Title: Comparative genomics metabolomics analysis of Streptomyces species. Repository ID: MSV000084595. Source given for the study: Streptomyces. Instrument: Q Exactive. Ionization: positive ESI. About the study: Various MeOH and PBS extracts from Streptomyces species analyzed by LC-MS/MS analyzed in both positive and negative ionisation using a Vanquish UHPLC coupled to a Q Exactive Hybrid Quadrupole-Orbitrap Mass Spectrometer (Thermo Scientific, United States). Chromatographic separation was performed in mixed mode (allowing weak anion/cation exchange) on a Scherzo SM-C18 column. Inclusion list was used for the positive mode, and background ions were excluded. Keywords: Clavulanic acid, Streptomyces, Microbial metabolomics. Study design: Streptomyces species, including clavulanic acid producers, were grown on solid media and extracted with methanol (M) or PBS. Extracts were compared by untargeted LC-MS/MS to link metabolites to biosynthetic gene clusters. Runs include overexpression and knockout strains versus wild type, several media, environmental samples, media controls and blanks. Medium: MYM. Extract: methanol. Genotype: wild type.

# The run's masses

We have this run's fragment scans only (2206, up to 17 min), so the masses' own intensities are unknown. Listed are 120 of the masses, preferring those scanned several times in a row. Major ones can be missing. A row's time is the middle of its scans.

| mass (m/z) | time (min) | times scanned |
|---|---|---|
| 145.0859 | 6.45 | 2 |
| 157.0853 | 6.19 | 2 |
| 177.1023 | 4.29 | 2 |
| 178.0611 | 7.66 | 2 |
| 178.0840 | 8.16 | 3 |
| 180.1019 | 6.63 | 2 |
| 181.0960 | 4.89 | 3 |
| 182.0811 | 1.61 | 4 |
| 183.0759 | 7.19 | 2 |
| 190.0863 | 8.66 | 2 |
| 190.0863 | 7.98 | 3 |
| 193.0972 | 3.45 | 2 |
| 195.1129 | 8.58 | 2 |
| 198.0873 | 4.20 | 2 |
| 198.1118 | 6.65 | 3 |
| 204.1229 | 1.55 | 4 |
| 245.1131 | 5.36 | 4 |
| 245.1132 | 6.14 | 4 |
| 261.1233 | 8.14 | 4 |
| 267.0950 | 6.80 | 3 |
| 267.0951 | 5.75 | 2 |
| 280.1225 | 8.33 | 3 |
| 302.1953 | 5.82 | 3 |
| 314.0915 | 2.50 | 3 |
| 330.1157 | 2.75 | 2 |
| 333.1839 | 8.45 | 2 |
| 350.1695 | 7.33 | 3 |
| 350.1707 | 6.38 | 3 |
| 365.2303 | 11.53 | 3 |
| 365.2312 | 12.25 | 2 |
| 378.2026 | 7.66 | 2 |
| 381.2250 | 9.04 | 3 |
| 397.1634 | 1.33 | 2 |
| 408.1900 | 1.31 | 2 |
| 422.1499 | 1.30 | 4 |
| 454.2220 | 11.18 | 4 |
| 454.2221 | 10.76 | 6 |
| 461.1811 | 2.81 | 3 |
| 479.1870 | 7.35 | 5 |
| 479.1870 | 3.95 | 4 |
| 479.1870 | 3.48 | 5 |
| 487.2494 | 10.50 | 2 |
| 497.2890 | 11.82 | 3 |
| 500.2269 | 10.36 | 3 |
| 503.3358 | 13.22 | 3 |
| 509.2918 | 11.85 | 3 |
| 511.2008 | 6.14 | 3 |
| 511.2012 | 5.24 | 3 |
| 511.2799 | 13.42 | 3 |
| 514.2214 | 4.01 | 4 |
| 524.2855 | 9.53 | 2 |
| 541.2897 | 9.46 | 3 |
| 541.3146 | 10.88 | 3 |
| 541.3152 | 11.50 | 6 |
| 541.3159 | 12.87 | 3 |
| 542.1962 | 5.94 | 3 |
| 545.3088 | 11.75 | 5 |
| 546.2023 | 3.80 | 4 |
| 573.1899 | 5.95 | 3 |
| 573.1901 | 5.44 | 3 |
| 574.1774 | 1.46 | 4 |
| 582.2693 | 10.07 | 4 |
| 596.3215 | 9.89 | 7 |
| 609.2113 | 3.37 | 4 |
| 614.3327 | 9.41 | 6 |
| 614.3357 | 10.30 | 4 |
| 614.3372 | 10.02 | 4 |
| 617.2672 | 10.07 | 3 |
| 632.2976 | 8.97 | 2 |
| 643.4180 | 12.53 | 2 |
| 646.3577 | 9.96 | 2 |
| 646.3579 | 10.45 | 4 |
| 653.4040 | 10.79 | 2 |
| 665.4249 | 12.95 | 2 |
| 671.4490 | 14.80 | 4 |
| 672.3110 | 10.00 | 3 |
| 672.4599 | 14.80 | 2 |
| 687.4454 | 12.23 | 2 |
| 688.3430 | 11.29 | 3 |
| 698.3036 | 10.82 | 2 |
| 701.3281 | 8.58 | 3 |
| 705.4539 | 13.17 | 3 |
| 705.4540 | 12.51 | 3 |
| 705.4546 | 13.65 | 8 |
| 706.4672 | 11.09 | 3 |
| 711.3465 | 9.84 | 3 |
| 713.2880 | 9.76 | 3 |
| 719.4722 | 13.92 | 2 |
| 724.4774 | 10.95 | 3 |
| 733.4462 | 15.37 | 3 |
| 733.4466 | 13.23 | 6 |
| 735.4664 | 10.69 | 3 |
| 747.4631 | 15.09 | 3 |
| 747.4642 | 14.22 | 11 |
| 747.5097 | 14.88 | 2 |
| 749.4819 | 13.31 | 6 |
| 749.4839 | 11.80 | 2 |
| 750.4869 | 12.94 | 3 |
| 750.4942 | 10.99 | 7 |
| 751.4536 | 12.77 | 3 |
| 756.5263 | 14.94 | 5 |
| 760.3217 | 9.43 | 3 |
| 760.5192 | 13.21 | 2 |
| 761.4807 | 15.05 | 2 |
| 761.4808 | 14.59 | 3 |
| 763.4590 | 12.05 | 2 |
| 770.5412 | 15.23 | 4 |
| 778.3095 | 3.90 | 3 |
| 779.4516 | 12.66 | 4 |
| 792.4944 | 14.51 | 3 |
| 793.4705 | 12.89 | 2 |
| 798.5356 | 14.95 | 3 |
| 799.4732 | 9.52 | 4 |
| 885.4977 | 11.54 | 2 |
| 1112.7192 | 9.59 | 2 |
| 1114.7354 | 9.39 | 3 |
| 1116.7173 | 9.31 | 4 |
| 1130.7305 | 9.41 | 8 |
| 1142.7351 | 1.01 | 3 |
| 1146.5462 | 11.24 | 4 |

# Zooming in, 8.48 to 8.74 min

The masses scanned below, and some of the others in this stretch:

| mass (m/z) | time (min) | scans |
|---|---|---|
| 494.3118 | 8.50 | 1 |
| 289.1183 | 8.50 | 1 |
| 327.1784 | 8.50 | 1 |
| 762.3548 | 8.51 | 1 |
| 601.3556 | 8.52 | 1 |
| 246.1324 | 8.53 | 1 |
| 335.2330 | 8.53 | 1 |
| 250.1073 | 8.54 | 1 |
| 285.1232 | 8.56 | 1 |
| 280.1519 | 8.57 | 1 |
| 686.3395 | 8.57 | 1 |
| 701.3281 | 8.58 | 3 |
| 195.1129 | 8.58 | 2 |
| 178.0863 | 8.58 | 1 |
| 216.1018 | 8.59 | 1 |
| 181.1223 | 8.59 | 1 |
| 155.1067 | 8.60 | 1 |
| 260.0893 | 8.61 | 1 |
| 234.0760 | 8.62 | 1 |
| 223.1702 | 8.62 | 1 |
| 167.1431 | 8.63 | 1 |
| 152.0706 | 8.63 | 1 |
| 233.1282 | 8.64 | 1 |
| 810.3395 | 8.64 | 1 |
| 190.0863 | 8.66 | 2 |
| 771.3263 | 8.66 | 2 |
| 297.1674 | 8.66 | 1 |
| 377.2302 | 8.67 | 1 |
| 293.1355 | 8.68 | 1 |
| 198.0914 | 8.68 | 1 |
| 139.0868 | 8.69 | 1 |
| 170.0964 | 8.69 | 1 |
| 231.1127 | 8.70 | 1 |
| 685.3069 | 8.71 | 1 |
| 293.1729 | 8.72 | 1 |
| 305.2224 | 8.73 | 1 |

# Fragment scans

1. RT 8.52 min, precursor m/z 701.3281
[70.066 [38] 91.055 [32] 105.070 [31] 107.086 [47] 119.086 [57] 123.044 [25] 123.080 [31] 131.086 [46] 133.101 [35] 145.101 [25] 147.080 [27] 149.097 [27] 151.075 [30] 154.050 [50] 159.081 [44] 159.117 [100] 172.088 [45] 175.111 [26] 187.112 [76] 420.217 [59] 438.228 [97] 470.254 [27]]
By mass alone: 159.117 C12H15+, 154.050 C7H8NO3+, 149.097 C10H13O+, 147.080 C10H11O+, 145.101 C11H13+, 133.101 C10H13+, 131.086 C10H11+, 123.080 C8H11O+, 123.044 C7H7O2+, 119.086 C9H11+, 107.086 C8H11+, 105.070 C8H9+, 91.055 C7H7+. Possible markers: 91.055 (benzyl or tropylium). Tentative formulas, best first: C36H49N2O12+ 0.13.

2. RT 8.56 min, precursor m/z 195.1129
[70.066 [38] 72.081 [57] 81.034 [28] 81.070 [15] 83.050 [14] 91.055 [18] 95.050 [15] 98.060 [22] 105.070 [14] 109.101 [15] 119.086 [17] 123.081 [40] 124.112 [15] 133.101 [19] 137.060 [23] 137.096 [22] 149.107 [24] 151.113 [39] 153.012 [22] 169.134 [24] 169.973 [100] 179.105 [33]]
Tentative composition C10H15N2O2+. Confidence 0.65.
Annotated peaks: 70.066: C4H8N+; 72.081: C4H10N+; 81.034: C5H5O+; 81.070: C6H9+; 83.050: C5H7O+; 91.055: C7H7+; 95.050: C6H7O+; 98.060: C5H8NO+ (loss of C5H7NO); 105.070: C8H9+ (loss of C2H6N2O2); 109.101: C8H13+ (loss of C2H2N2O2); 119.086: C9H11+ (loss of CH4N2O2); 123.081: C8H11O+ (loss of C2H4N2O); 124.112: C8H14N+ (loss of C2HNO2); 137.060: C8H9O2+ (loss of C2H6N2); 137.096: C9H13O+ (loss of CH2N2O); 149.107: C9H13N2+ (loss of CH2O2)

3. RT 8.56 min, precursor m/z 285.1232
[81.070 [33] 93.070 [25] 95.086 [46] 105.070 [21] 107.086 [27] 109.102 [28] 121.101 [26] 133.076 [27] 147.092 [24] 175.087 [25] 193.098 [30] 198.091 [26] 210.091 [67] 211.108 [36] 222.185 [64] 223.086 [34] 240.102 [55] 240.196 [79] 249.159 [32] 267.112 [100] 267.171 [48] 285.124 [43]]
Tentative composition C16H17N2O3+. Confidence 0.59.
Annotated peaks: 81.070: C6H9+; 93.070: C7H9+; 95.086: C7H11+; 105.070: C8H9+; 107.086: C8H11+; 109.102: C8H13+; 121.101: C9H13+; 133.076: C8H9N2+; 147.092: C9H11N2+; 175.087: C10H11N2O+; 193.098: C10H13N2O2+ (loss of C6H4O); 198.091: C13H12NO+ (loss of C3H5NO2); 210.091: C14H12NO+ (loss of C2H5NO2); 223.086: C14H11N2O+ (loss of C2H6O2); 240.102: C15H14NO2+ (loss of CH3NO); 267.112: C16H15N2O2+ (loss of H2O); 285.124: C16H17N2O3+ (precursor)

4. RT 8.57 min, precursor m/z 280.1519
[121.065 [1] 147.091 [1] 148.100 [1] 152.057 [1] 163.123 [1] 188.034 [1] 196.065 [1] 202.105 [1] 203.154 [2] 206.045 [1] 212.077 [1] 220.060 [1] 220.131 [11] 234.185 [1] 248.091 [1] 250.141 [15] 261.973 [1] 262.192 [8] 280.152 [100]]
Tentative composition C13H23NNaO4+. Confidence 0.52.
Annotated peaks: 202.105: C7H17NNaO4+ (loss of C6H6); 220.131: C11H19NNaO2+ (loss of C2H4O2); 250.141: C12H21NNaO3+ (loss of CH2O); 280.152: C13H23NNaO4+ (precursor)

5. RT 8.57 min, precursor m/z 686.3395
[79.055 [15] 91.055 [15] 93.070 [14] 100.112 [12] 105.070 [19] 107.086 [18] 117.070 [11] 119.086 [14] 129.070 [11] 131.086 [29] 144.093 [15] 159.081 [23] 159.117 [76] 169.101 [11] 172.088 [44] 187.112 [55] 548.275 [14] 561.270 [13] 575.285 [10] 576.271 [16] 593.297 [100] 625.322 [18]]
By mass alone: 169.101 C13H13+, 159.117 C12H15+, 131.086 C10H11+, 129.070 C10H9+, 119.086 C9H11+, 117.070 C9H9+, 107.086 C8H11+, 105.070 C8H9+, 100.112 C6H14N+, 93.070 C7H9+, 91.055 C7H7+.

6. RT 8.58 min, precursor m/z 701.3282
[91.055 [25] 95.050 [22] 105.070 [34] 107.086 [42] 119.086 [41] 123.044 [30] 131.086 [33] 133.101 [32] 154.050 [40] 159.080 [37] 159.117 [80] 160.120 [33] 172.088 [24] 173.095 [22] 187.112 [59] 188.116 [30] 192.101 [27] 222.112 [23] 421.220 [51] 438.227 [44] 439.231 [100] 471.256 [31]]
By mass alone: 159.117 C12H15+, 154.050 C7H8NO3+, 133.101 C10H13+, 131.086 C10H11+, 123.044 C7H7O2+, 119.086 C9H11+, 107.086 C8H11+, 105.070 C8H9+, 95.050 C6H7O+, 91.055 C7H7+. Possible markers: 91.055 (benzyl or tropylium). Tentative formulas, best first: C40H44F3N4O4+ 0.44.

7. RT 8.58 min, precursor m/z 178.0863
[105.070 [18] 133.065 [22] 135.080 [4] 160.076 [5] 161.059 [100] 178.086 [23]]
The ion is C10H12NO2+. Confidence 0.99.
Annotated peaks: 105.070: C8H9+ (loss of C2H3NO2); 133.065: C9H9O+ (loss of CH3NO); 160.076: C10H10NO+ (loss of H2O); 161.059: C10H9O2+ (loss of NH3); 178.086: C10H12NO2+ (precursor)

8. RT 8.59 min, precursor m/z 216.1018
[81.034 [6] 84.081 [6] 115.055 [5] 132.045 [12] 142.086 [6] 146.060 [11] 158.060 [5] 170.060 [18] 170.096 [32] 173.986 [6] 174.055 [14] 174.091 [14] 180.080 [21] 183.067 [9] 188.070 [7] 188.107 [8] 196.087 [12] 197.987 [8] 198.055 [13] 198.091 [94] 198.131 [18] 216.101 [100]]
Ion C13H14NO2+, likely [M+H]+ of C13H13NO2; structure open. Confidence 0.84.
Annotated peaks: 81.034: C5H5O+; 84.081: C5H10N+; 115.055: C9H7+; 132.045: C8H6NO+ (loss of C5H8O); 146.060: C9H8NO+ (loss of C4H6O); 158.060: C10H8NO+ (loss of C3H6O); 170.060: C11H8NO+ (loss of C2H6O); 170.096: C12H12N+ (loss of CH2O2); 174.055: C10H8NO2+ (loss of C3H6); 174.091: C11H12NO+ (loss of C2H2O); 180.080: C13H10N+ (loss of 2 H2O); 188.070: C11H10NO2+ (loss of C2H4); 188.107: C12H14NO+ (loss of CO); 198.091: C13H12NO+ (loss of H2O); 216.101: C13H14NO2+ (precursor)

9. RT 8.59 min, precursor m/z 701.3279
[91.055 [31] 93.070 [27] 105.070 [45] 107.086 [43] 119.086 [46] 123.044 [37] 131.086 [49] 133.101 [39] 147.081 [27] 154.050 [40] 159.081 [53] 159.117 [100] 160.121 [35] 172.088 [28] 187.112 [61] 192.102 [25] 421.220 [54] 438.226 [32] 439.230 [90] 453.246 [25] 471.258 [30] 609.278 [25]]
By mass alone: 159.117 C12H15+, 154.050 C7H8NO3+, 133.101 C10H13+, 131.086 C10H11+, 123.044 C7H7O2+, 119.086 C9H11+, 107.086 C8H11+, 105.070 C8H9+, 93.070 C7H9+, 91.055 C7H7+. Possible markers: 91.055 (benzyl or tropylium). Tentative formulas, best first: C36H49N2O12+ 0.19.

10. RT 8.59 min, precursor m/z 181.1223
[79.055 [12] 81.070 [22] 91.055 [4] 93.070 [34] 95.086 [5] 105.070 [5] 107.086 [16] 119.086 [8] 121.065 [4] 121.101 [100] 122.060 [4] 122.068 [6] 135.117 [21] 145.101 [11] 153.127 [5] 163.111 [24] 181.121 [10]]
The ion is C11H17O2+. Confidence 1.00.
Annotated peaks: 79.055: C6H7+; 81.070: C6H9+; 91.055: C7H7+ (loss of C4H10O2); 93.070: C7H9+ (loss of C4H8O2); 95.086: C7H11+ (loss of C4H6O2); 105.070: C8H9+ (loss of C3H8O2); 107.086: C8H11+ (loss of C3H6O2); 119.086: C9H11+ (loss of C2H6O2); 121.101: C9H13+ (loss of C2H4O2); 135.117: C10H15+ (loss of CH2O2); 145.101: C11H13+ (loss of 2 H2O); 153.127: C10H17O+ (loss of CO); 163.111: C11H15O+ (loss of H2O); 181.121: C11H17O2+ (precursor)

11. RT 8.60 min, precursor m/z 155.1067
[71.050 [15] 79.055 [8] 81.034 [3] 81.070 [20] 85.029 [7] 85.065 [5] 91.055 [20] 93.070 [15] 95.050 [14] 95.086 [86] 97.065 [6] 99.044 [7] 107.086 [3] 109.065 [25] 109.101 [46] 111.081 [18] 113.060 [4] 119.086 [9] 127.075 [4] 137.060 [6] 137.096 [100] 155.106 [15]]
Ion C9H15O2+, likely [M+H]+ of C9H14O2; structure open. Confidence 0.88.
Candidates for C9H14O2 [M+H]+, with the chance of each: 5-pent-1-enyloxolan-2-one, CCCC=CC1CCC(=O)O1, p=7%; 5-(3-methylbut-1-enyl)oxolan-2-one, CC(C)C=CC1CCC(=O)O1, p=4%; something else, p=89%
Annotated peaks: 71.050: C4H7O+ (loss of C5H8O); 79.055: C6H7+ (loss of C3H8O2); 81.070: C6H9+ (loss of C3H6O2); 85.029: C4H5O2+ (loss of C5H10); 85.065: C5H9O+ (loss of C4H6O); 91.055: C7H7+; 93.070: C7H9+ (loss of C2H6O2); 95.050: C6H7O+ (loss of C3H8O); 95.086: C7H11+ (loss of C2H4O2); 97.065: C6H9O+ (loss of C3H6O); 99.044: C5H7O2+ (loss of C4H8); 109.065: C7H9O+ (loss of C2H6O); 109.101: C8H13+ (loss of CH2O2); 111.081: C7H11O+ (loss of C2H4O); 113.060: C6H9O2+ (loss of C3H6); 119.086: C9H11+ (loss of 2 H2O); 127.075: C7H11O2+ (loss of C2H4); 137.096: C9H13O+ (loss of H2O); 155.106: C9H15O2+ (precursor)

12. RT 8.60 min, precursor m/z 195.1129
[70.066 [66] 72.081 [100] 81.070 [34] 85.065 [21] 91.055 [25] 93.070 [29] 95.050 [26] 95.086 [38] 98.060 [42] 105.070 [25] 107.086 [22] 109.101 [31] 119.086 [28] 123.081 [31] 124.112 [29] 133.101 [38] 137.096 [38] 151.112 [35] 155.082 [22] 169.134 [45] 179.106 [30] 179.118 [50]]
Tentative composition C10H15N2O2+. Confidence 0.57.
Annotated peaks: 70.066: C4H8N+; 72.081: C4H10N+; 81.070: C6H9+; 85.065: C5H9O+; 91.055: C7H7+; 93.070: C7H9+; 95.050: C6H7O+; 95.086: C7H11+; 98.060: C5H8NO+ (loss of C5H7NO); 105.070: C8H9+ (loss of C2H6N2O2); 107.086: C8H11+ (loss of C2H4N2O2); 109.101: C8H13+ (loss of C2H2N2O2); 119.086: C9H11+ (loss of CH4N2O2); 123.081: C8H11O+ (loss of C2H4N2O); 124.112: C8H14N+ (loss of C2HNO2); 137.096: C9H13O+ (loss of CH2N2O); 155.082: C7H11N2O2+ (loss of C3H4)

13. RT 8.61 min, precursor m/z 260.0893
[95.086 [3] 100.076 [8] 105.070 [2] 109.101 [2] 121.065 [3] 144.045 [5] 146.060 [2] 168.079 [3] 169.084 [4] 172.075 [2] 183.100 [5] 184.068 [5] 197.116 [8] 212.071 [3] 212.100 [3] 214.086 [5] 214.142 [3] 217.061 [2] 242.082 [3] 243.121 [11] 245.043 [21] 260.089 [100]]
Tentative composition C12H15NNaO4+. Another ion of the same compound would help confirm this.

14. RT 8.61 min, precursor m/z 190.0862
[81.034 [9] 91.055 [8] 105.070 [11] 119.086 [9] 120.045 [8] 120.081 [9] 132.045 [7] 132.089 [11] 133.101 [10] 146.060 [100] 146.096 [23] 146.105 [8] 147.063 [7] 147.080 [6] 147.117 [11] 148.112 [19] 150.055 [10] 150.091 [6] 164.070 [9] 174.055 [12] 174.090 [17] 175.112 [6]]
The ion is C11H12NO2+. Confidence 1.00.
Annotated peaks: 81.034: C5H5O+; 91.055: C7H7+ (loss of C4H5NO2); 105.070: C8H9+ (loss of C3H3NO2); 119.086: C9H11+ (loss of C2HNO2); 120.045: C7H6NO+ (loss of C4H6O); 120.081: C8H10N+ (loss of C3H2O2); 132.045: C8H6NO+ (loss of C3H6O); 146.060: C9H8NO+ (loss of C2H4O); 146.096: C10H12N+ (loss of CO2); 147.080: C10H11O+ (loss of HNCO); 150.055: C8H8NO2+ (loss of C3H4); 164.070: C9H10NO2+ (loss of C2H2); 174.055: C10H8NO2+ (loss of CH4)

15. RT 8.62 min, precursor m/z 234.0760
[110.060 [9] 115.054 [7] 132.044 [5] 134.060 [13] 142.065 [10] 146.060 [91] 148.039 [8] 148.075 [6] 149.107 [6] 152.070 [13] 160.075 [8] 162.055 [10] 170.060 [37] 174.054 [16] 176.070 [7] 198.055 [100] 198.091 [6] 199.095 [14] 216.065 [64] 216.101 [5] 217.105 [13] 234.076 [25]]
The ion is C12H12NO4+. Confidence 1.00.
Annotated peaks: 110.060: C6H8NO+; 115.054: C9H7+; 132.044: C8H6NO+; 134.060: C8H8NO+; 142.065: C10H8N+ (loss of C2H4O4); 146.060: C9H8NO+ (loss of C3H4O3); 148.039: C8H6NO2+ (loss of C4H6O2); 148.075: C9H10NO+ (loss of C3H2O3); 152.070: C8H10NO2+ (loss of C4H2O2); 160.075: C10H10NO+ (loss of C2H2O3); 162.055: C9H8NO2+ (loss of C3H4O2); 170.060: C11H8NO+ (loss of CH2O2 + H2O); 176.070: C10H10NO2+ (loss of C2H2O2); 198.055: C12H8NO2+ (loss of 2 H2O); 216.065: C12H10NO3+ (loss of H2O); 234.076: C12H12NO4+ (precursor)

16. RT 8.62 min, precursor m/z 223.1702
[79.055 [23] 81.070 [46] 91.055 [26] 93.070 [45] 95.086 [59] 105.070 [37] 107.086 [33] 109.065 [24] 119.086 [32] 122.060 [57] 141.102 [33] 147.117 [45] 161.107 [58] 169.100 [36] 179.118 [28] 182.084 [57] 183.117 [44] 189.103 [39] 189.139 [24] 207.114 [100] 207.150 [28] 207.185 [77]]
By mass alone: 147.117 C11H15+, 119.086 C9H11+, 109.065 C7H9O+, 107.086 C8H11+, 105.070 C8H9+, 95.086 C7H11+, 93.070 C7H9+, 91.055 C7H7+, 81.070 C6H9+, 79.055 C6H7+. Possible markers: 91.055 (benzyl or tropylium).

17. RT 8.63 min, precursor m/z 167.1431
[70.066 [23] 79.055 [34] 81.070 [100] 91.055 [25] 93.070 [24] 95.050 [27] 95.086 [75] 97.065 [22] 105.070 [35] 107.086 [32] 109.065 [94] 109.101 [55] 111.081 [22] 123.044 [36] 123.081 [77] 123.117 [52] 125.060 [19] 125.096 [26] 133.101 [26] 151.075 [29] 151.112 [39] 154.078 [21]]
Precursor loses C3H6 to 125.096, C4H8 to 111.081. By mass alone: 151.112 C10H15O+, 125.096 C8H13O+, 123.117 C9H15+, 123.081 C8H11O+, 111.081 C7H11O+, 109.101 C8H13+, 109.065 C7H9O+, 107.086 C8H11+, 97.065 C6H9O+, 95.086 C7H11+, 95.050 C6H7O+, 93.070 C7H9+, 81.070 C6H9+, 79.055 C6H7+.

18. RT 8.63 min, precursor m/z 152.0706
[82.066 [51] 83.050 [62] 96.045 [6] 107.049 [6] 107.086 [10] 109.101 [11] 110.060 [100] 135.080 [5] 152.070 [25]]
The ion is C8H10NO2+. Confidence 1.00.
Annotated peaks: 82.066: C5H8N+ (loss of C3H2O2); 83.050: C5H7O+ (loss of C3H3NO); 96.045: C5H6NO+ (loss of C3H4O); 107.049: C7H7O+ (loss of CH3NO); 110.060: C6H8NO+ (loss of C2H2O); 152.070: C8H10NO2+ (precursor)

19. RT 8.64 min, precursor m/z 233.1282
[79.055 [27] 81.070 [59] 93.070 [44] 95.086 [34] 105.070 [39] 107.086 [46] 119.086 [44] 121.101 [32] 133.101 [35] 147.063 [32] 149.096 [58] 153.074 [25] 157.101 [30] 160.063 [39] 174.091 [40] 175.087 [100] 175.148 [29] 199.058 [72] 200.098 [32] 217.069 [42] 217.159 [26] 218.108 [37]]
Tentative composition C13H17N2O2+. Confidence 0.57.
Annotated peaks: 79.055: C6H7+; 81.070: C6H9+; 93.070: C7H9+; 95.086: C7H11+; 105.070: C8H9+; 107.086: C8H11+; 119.086: C9H11+; 121.101: C9H13+; 133.101: C10H13+; 149.096: C10H13O+ (loss of C3H4N2O); 157.101: C12H13+ (loss of CH4N2O2); 160.063: C9H8N2O+•; 174.091: C11H12NO+ (loss of C2H5NO); 175.087: C10H11N2O+ (loss of C3H6O)

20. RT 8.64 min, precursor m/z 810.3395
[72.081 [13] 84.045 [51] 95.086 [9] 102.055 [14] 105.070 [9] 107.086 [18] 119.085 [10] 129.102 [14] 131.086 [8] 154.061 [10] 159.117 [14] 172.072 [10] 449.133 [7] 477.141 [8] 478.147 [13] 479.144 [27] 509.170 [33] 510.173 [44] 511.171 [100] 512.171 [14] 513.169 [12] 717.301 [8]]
By mass alone: 172.072 C6H10N3O3+, 159.117 C12H15+, 154.061 C6H8N3O2+, 131.086 C10H11+, 129.102 C6H13N2O+, 119.085 C9H11+, 107.086 C8H11+, 105.070 C8H9+, 102.055 C4H8NO2+, 95.086 C7H11+, 84.045 C4H6NO+. Possible markers: 84.045 (glutamate or glutamine fragment).

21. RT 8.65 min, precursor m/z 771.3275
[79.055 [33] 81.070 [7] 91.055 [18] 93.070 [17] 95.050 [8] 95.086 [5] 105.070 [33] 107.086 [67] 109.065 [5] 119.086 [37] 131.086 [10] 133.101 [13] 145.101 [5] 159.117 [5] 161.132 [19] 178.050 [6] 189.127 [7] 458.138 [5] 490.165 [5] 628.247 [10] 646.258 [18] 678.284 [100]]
By mass alone: 161.132 C12H17+, 133.101 C10H13+, 131.086 C10H11+, 119.086 C9H11+, 109.065 C7H9O+, 107.086 C8H11+, 105.070 C8H9+, 95.050 C6H7O+, 93.070 C7H9+, 91.055 C7H7+, 81.070 C6H9+, 79.055 C6H7+. Possible markers: 91.055 (benzyl or tropylium).

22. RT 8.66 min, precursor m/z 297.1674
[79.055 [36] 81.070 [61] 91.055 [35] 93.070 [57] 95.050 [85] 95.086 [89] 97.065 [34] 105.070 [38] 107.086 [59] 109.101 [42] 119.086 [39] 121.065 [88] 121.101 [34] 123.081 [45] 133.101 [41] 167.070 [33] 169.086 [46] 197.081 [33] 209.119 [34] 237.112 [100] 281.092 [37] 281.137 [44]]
By mass alone: 133.101 C10H13+, 121.101 C9H13+, 119.086 C9H11+, 109.101 C8H13+, 107.086 C8H11+, 105.070 C8H9+, 97.065 C6H9O+, 95.086 C7H11+, 95.050 C6H7O+, 93.070 C7H9+, 91.055 C7H7+, 81.070 C6H9+, 79.055 C6H7+. Possible markers: 91.055 (benzyl or tropylium).

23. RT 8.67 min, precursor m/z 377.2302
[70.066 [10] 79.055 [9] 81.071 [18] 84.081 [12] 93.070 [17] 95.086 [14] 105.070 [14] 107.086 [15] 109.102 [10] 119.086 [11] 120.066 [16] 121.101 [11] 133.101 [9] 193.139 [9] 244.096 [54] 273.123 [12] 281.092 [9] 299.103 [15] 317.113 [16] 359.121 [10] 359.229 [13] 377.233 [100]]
By mass alone: 133.101 C10H13+, 121.101 C9H13+, 120.066 C4H10NO3+, 119.086 C9H11+, 109.102 C8H13+, 107.086 C8H11+, 105.070 C8H9+, 95.086 C7H11+, 93.070 C7H9+, 84.081 C5H10N+, 81.071 C6H9+, 79.055 C6H7+. Possible markers: 84.081 (lysine or pipecolate immonium).

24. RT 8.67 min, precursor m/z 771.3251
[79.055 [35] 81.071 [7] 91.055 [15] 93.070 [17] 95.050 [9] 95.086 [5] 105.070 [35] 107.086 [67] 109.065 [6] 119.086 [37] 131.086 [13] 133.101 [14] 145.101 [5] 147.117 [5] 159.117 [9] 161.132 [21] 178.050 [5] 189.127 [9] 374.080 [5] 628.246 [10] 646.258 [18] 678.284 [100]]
By mass alone: 161.132 C12H17+, 159.117 C12H15+, 147.117 C11H15+, 145.101 C11H13+, 133.101 C10H13+, 131.086 C10H11+, 119.086 C9H11+, 109.065 C7H9O+, 107.086 C8H11+, 105.070 C8H9+, 95.050 C6H7O+, 93.070 C7H9+, 91.055 C7H7+, 81.071 C6H9+, 79.055 C6H7+.

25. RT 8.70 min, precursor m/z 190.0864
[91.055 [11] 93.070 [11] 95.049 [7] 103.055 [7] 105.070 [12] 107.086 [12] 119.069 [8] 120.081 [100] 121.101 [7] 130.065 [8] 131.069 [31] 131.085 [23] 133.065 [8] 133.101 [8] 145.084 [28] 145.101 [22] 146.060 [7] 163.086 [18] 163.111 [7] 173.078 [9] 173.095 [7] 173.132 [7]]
Ion C11H12NO2+, likely [M+H]+ of C11H11NO2; structure open. Confidence 0.91.
Annotated peaks: 91.055: C7H7+ (loss of C4H5NO2); 93.070: C7H9+ (loss of C4H3NO2); 95.049: C6H7O+ (loss of C5H5NO); 103.055: C8H7+ (loss of C3H5NO2); 105.070: C8H9+ (loss of C3H3NO2); 107.086: C8H11+ (loss of C3HNO2); 120.081: C8H10N+ (loss of C3H2O2); 130.065: C9H8N+ (loss of C2H4O2); 131.085: C10H11+ (loss of CHNO2); 133.065: C9H9O+ (loss of C2H3NO); 146.060: C9H8NO+ (loss of C2H4O)

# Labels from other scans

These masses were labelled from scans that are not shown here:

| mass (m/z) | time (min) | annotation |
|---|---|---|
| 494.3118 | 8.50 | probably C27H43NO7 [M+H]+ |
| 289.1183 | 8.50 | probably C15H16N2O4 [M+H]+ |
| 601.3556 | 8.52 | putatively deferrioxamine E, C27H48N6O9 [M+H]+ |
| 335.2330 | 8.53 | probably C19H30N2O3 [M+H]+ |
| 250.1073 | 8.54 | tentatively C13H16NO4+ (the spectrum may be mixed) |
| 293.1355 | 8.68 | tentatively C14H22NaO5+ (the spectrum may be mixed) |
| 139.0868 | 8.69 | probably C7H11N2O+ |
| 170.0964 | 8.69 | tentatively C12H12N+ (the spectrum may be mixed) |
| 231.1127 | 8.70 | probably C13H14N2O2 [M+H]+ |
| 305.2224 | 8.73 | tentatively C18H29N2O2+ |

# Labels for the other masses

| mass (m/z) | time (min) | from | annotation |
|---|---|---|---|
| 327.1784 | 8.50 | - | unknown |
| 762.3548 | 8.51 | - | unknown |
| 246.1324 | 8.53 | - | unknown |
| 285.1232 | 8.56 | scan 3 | tentatively C16H17N2O3+ |
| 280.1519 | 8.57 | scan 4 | tentatively C13H23NNaO4+ |
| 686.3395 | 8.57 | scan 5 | unknown |
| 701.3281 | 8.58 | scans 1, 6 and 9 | unknown |
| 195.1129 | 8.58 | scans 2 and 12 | tentatively C10H15N2O2+ |
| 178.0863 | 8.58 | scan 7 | C10H12NO2+ |
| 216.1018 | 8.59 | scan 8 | probably C13H13NO2 [M+H]+ |
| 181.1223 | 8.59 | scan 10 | C11H17O2+ |
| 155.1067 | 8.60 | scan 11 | probably C9H14O2 [M+H]+ |
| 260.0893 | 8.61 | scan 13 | tentatively C12H15NNaO4+ |
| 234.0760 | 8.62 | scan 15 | C12H12NO4+ |
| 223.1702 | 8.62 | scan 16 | unknown |
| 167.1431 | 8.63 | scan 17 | unknown |
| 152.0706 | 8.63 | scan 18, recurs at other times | C8H10NO2+ (perhaps background, or a peak's tail) |
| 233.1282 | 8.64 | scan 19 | tentatively C13H17N2O2+ |
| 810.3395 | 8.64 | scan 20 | unknown |
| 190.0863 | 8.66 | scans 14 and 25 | probably C11H11NO2 [M+H]+ |
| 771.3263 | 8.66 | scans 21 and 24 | unknown |
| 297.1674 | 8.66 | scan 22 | unknown |
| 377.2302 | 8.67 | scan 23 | unknown |
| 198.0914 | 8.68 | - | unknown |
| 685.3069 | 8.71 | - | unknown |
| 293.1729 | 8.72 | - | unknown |